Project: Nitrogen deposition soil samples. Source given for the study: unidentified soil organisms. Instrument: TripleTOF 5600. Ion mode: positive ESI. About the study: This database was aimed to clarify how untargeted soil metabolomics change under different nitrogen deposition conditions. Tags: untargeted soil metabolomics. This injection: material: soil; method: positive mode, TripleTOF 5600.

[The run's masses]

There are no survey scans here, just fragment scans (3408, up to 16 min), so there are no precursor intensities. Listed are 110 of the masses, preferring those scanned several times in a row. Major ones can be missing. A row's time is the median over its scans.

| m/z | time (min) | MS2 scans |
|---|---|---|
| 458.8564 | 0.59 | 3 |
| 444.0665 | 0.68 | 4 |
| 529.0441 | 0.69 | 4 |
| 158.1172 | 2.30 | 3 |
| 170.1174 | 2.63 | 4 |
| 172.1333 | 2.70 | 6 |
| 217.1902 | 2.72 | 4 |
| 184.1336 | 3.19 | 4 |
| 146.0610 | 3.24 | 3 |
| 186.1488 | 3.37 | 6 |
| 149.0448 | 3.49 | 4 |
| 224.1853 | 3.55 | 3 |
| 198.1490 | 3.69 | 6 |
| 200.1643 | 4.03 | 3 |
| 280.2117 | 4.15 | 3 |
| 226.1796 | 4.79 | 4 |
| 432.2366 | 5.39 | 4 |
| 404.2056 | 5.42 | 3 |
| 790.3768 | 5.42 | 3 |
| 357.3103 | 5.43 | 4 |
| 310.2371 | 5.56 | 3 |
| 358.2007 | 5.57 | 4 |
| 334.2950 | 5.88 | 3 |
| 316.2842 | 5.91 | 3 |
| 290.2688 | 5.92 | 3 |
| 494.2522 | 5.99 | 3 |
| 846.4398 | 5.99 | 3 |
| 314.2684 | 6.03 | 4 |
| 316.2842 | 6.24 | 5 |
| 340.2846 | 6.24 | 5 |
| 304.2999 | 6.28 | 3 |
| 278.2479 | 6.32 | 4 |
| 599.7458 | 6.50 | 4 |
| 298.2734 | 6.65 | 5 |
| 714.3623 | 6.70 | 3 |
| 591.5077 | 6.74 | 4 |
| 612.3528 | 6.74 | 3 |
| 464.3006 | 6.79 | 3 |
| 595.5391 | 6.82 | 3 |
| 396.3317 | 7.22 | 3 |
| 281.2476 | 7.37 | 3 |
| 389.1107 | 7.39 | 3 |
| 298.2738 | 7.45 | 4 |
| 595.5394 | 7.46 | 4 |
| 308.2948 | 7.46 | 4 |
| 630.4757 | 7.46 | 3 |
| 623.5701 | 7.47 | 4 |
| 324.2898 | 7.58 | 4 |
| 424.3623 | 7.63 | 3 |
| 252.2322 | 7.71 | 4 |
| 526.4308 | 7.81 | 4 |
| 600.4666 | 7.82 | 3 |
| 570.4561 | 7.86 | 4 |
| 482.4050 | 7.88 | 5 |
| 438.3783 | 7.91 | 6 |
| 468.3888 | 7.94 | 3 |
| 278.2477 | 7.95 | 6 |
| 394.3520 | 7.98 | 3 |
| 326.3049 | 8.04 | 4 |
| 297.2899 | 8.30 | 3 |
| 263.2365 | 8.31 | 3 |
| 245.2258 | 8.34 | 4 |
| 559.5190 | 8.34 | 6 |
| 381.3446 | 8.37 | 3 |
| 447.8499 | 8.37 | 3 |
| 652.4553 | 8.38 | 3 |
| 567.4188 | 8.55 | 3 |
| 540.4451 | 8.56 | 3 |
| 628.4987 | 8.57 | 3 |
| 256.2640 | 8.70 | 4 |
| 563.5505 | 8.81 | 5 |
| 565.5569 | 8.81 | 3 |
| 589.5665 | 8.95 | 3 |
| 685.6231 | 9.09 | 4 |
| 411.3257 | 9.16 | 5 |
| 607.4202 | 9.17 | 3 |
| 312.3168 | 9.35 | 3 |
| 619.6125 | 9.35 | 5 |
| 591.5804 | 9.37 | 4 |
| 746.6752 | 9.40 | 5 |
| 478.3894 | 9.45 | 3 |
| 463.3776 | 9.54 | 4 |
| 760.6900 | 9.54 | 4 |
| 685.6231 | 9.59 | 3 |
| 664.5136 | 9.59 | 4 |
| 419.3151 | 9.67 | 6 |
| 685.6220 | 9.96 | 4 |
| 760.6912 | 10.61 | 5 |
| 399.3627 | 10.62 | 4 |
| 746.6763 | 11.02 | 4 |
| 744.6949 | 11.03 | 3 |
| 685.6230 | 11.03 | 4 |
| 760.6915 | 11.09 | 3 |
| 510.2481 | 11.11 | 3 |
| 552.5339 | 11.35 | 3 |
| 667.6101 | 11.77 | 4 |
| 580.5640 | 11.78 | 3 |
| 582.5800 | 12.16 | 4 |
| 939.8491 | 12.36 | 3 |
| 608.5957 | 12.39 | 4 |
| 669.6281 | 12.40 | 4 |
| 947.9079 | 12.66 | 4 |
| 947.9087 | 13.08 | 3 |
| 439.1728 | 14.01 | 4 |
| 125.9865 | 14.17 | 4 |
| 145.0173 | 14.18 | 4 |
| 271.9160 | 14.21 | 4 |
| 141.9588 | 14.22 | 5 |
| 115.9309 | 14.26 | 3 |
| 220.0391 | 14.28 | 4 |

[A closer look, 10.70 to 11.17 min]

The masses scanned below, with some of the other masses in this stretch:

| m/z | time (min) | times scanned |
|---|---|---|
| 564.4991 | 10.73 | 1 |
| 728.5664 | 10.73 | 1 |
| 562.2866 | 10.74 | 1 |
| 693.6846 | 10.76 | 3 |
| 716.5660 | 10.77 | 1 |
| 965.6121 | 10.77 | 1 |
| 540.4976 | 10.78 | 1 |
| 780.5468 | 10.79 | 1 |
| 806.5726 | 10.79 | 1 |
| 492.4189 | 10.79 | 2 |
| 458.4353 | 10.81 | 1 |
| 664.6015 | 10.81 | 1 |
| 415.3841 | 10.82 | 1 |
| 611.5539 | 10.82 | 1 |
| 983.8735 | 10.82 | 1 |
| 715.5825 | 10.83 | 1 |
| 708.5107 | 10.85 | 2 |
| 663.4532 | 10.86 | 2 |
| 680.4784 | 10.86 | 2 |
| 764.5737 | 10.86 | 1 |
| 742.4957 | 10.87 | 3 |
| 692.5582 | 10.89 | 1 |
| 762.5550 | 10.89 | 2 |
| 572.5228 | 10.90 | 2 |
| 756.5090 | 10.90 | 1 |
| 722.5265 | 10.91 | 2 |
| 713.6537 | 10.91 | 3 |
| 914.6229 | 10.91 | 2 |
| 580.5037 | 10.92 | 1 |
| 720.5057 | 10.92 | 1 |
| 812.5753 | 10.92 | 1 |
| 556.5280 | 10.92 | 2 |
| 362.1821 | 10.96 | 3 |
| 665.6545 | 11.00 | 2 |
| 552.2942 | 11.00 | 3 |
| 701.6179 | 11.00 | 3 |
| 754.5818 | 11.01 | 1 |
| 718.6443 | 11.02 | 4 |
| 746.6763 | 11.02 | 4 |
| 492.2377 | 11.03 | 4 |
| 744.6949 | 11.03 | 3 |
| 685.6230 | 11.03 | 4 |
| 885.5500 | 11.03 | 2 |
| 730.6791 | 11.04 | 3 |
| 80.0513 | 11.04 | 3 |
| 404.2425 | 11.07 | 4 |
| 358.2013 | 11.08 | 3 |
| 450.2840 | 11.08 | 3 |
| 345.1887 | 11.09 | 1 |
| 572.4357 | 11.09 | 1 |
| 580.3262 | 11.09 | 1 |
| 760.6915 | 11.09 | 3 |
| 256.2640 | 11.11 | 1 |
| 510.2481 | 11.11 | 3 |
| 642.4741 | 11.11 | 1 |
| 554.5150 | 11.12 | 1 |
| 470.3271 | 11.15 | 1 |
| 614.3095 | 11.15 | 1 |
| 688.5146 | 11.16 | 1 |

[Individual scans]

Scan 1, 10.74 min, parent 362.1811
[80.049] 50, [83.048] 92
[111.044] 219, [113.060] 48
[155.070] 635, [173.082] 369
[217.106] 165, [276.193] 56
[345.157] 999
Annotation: Mass differences fit NH3 to 345.157. Tentatively 1,4,11,14-tetraoxacycloicosane-5,10,15,20-tetrone, O=C1CCCCC(=O)OCCOC(=O)CCCCC(=O)OCCO1 (C16H24O8, [M+NH4]+). Estimated probability 0.53. Likely class: Carboxylic acids and derivatives.
Structure candidates for C16H24O8 [M+NH4]+, most likely first: 0.53 1,4,11,14-tetraoxacycloicosane-5,10,15,20-tetrone, O=C1CCCCC(=O)OCCOC(=O)CCCCC(=O)OCCO1; 0.03 1,6,11,16-tetraoxacycloicosane-2,5,12,15-tetrone, O=C1CCC(=O)OCCCCOC(=O)CCC(=O)OCCCCO1; 0.44 none of these

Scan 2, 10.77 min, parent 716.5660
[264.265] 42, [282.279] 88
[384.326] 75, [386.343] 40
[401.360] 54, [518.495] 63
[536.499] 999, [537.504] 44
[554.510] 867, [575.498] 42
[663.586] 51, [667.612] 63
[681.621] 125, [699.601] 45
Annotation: Ion formula C40H78NO9+; adduct and structure open. A better scan would help confirm this. Estimated probability 0.93.

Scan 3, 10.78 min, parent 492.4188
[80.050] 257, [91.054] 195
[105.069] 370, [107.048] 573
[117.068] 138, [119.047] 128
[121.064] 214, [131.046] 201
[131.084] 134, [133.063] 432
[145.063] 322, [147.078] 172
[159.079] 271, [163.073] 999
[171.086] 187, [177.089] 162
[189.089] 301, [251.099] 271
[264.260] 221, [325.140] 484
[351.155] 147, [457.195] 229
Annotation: Small ions: 91.054 C7H7+, 80.050 C5H6N+. Commonly read as 91.054 (benzyl or tropylium), though other structures fit. No confident formula. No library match.

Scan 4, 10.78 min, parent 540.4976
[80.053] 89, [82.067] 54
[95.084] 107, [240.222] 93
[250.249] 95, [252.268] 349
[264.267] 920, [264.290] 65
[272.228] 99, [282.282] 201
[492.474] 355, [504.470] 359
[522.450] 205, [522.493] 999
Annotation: Ion formula probably C33H66NO4+. A better scan would help confirm this.

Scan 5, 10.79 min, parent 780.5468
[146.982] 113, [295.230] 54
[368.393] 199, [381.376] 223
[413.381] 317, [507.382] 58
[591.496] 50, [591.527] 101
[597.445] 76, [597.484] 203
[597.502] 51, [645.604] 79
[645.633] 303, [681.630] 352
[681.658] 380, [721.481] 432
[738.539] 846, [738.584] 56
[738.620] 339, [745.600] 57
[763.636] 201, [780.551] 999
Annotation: Mass differences fit C2H2O to 738.539. Tentatively the lipid PC 34:2 (C42H80NO8P, [M+Na]+). Another ion of the same compound would help confirm this. Estimated probability 0.64.

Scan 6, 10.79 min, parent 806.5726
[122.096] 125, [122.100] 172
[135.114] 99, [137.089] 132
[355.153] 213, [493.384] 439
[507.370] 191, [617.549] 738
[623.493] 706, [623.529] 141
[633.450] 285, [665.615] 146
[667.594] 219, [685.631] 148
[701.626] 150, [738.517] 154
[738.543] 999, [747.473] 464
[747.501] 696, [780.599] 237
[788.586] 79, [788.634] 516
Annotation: Mass differences fit C3H9N to 747.501. Small ions: 122.096 C8H12N+. No confident formula. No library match.

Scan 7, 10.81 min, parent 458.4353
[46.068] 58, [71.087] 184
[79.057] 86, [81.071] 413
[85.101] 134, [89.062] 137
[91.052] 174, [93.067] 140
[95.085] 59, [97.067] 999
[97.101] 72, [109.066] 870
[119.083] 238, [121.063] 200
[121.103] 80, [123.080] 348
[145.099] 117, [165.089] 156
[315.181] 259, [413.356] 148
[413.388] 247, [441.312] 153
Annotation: Small ions: 97.101 C7H13+, 95.085 C7H11+, 85.101 C6H13+. No confident formula. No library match.

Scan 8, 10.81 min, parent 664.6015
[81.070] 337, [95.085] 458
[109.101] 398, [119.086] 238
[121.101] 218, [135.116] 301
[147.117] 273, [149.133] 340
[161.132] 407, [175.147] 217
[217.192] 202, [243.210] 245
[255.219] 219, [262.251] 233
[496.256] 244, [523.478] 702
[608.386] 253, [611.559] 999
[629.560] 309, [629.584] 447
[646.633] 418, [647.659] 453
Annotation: Ion formula probably C45H78NO2+. Estimated probability 0.61.

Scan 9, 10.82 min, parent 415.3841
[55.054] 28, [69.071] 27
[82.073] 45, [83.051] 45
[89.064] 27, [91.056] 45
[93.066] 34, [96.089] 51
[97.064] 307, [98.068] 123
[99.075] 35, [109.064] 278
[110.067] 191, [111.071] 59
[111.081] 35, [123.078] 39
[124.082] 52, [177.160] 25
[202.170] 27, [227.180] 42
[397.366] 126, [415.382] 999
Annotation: Small ions: 111.081 C7H11O+, 55.054 C4H7+. No confident formula. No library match.

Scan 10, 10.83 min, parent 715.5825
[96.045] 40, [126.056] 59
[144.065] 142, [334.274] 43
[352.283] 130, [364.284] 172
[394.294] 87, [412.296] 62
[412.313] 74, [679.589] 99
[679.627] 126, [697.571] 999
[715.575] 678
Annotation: Mass differences fit H2O to 697.571. Small ions: 126.056 C6H8NO2+. No confident formula. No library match.

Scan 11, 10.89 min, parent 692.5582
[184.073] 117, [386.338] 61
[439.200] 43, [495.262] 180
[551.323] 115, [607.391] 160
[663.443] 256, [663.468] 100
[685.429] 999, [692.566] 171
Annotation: Ion formula probably C38H79NO7P+. Some main peaks are unassigned, so the spectrum may be mixed.

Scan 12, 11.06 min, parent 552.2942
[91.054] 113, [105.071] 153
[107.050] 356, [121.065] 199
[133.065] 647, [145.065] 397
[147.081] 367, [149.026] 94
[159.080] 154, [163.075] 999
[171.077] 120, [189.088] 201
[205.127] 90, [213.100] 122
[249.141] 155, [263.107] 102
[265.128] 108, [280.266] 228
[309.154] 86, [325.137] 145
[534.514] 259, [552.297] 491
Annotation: Ion formula probably C32H42NO7+. A better scan would help confirm this. Estimated probability 0.79.

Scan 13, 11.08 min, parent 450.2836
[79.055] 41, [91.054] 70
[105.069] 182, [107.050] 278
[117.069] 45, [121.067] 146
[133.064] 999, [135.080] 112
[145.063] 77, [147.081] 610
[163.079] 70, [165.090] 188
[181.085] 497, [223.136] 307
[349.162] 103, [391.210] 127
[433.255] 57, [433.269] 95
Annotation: Mass differences fit C3H9N to 391.210. Ion formula C25H40NO6+; adduct and structure open.

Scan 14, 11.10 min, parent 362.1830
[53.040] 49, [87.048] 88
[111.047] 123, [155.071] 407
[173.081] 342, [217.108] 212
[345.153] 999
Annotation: Tentatively 1,4,11,14-tetraoxacycloicosane-5,10,15,20-tetrone, O=C1CCCCC(=O)OCCOC(=O)CCCCC(=O)OCCO1 (C16H24O8, [M+NH4]+). Estimated probability 0.54. Likely class: Carboxylic acids and derivatives.
Structure candidates for C16H24O8 [M+NH4]+, most likely first: 0.54 1,4,11,14-tetraoxacycloicosane-5,10,15,20-tetrone, O=C1CCCCC(=O)OCCOC(=O)CCCCC(=O)OCCO1; 0.03 1,6,11,16-tetraoxacycloicosane-2,5,12,15-tetrone, O=C1CCC(=O)OCCCCOC(=O)CCC(=O)OCCCCO1; 0.43 none of these

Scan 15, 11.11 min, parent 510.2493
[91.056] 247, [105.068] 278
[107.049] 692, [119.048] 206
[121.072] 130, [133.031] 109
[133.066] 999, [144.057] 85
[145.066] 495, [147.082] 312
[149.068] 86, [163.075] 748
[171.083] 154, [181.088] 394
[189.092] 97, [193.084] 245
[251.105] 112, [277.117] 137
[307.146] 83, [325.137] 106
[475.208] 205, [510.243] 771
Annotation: No confident formula. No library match.

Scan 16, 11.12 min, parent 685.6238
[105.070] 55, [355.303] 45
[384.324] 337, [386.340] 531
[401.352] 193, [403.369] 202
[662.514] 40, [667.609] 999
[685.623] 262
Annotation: Likely formula C44H80N2O3 ([M+H]+, ion C44H81N2O3+). Estimated probability 0.88. Likely class: Fatty Acyls.
Structure candidates for C44H80N2O3 [M+H]+, most likely first: 0.12 CCCCCCCCCCCCCCCCCC(=O)NCc1cccc(CNC(=O)CCCCCCCCCCC(O)CCCCCC)c1; 0.03 CCCCCCCCCCCCCCCCCC(=O)NCc1cccc(CNC(=O)CCCCCCCCCCCCCCCCCO)c1 (in silico); 0.85 none of these

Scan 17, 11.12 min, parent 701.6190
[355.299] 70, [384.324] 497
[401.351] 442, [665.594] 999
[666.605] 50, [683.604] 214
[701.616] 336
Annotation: Ion formula probably C44H81N2O4+.

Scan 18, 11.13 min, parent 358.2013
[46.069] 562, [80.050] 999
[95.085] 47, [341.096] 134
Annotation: Ion formula probably C21H28NO4+. Estimated probability 0.63.

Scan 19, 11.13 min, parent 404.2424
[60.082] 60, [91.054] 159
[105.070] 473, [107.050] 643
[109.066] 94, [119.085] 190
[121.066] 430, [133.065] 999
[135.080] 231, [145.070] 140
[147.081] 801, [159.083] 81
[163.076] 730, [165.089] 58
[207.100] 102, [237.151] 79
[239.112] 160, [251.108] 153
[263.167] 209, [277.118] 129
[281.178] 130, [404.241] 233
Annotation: Likely formula C23H33NO5 ([M+H]+, ion C23H34NO5+). Estimated probability 0.86.

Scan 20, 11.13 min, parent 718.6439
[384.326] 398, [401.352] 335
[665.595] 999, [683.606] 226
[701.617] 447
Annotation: Mass differences fit NH3 to 701.617, H2O + NH3 to 683.606. Likely formula C44H80N2O4 ([M+NH4]+, ion C44H84N3O4+). Estimated probability 0.72.

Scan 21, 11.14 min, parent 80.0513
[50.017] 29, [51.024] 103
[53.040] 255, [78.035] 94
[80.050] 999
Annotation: Mass differences fit HCN to 53.040. Ion formula C5H6N+; adduct and structure open.

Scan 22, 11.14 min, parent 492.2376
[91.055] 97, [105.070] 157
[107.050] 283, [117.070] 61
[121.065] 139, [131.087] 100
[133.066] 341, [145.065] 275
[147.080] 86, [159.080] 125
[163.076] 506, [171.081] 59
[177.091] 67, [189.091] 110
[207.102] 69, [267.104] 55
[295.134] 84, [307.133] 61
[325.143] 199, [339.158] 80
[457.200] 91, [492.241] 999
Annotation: Mass differences fit H2O + NH3 to 457.200. Likely formula C29H30O6 ([M+NH4]+, ion C29H34NO6+). Estimated probability 0.95.
Structure candidates for C29H30O6 [M+NH4]+, most likely first: 0.09 c1ccc(OCC2CO2)c(Cc2cccc(Cc3ccccc3OCC3CO3)c2OCC2CO2)c1; 0.06 CC(c1ccc(OCC2CO2)cc1)(c1ccc(OCC2CO2)cc1)c1ccc(OCC2CO2)cc1; 0.04 c1cc(OCC2CO2)ccc1Cc1ccc(Cc2ccc(OCC3CO3)cc2)c(OCC2CO2)c1; 0.81 none of these

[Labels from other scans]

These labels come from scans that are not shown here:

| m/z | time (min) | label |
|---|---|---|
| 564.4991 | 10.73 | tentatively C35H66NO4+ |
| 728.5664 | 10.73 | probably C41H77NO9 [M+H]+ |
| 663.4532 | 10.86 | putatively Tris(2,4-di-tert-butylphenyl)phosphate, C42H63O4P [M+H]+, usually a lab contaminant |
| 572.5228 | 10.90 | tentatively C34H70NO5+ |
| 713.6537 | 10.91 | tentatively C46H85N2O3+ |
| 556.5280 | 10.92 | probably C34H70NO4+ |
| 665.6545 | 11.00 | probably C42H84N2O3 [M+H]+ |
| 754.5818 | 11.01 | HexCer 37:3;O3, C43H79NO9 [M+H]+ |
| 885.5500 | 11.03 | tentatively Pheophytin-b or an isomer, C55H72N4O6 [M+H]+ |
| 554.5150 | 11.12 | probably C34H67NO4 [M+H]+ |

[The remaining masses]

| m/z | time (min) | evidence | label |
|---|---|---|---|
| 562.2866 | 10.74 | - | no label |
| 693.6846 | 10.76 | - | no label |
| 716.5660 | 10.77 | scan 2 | probably C40H78NO9+ |
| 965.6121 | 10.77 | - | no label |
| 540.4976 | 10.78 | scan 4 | tentatively C33H66NO4+ |
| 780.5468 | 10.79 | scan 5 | tentatively PC 34:2, C42H80NO8P [M+Na]+ |
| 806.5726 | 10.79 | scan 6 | no label |
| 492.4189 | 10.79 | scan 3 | no label |
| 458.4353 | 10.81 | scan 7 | no label |
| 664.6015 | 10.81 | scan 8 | tentatively C45H78NO2+ |
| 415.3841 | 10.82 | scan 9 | no label |
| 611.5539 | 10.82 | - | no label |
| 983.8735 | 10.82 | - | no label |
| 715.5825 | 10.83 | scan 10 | no label |
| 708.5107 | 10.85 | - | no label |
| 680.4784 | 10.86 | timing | probably [M+NH4]+ of the molecule that gives 663.4532 (putatively Tris(2,4-di-tert-butylphenyl)phosphate), usually a lab contaminant |
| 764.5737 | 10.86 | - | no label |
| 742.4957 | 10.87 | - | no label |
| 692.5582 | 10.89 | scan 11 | tentatively C38H79NO7P+ (the spectrum may be mixed) |
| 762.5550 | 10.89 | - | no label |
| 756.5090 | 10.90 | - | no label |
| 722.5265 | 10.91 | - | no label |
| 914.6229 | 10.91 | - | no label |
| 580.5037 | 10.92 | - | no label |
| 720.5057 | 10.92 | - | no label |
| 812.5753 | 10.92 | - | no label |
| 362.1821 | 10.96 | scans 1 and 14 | tentatively 1,4,11,14-tetraoxacycloicosane-5,10,15,20-tetrone, C16H24O8 [M+NH4]+, usually a lab contaminant |
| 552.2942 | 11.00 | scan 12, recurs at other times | tentatively C32H42NO7+ (perhaps background, or a peak's tail) |
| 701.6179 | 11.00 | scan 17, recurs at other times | tentatively C44H81N2O4+ (perhaps background, or a peak's tail) |
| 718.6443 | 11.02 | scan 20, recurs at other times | probably C44H80N2O4 [M+NH4]+ (perhaps background, or a peak's tail) |
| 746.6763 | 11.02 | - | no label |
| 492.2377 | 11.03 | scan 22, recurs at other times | probably C29H30O6 [M+NH4]+ (perhaps background, or a peak's tail) |
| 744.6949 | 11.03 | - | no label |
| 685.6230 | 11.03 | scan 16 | probably C44H80N2O3 [M+H]+ |
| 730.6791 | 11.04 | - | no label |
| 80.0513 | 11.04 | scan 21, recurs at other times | probably C5H6N+ (perhaps background, or a peak's tail) |
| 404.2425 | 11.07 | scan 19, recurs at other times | probably C23H33NO5 [M+H]+ (perhaps background, or a peak's tail) |
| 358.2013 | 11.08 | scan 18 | tentatively C21H28NO4+ |
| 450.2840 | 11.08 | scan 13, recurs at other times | probably C25H40NO6+ (perhaps background, or a peak's tail) |
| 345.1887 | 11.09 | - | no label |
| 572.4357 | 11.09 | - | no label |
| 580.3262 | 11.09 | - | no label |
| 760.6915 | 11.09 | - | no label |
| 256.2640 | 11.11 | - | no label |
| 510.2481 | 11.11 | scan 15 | no label |
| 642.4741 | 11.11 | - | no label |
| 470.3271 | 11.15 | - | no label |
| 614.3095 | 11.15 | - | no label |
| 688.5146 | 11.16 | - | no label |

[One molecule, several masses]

- At 10.86 min, 2 masses probably come from one molecule, putatively Tris(2,4-di-tert-butylphenyl)phosphate (C42H63O4P), usually a lab contaminant: 663.4532 [M+H]+ and 680.4784 [M+NH4]+.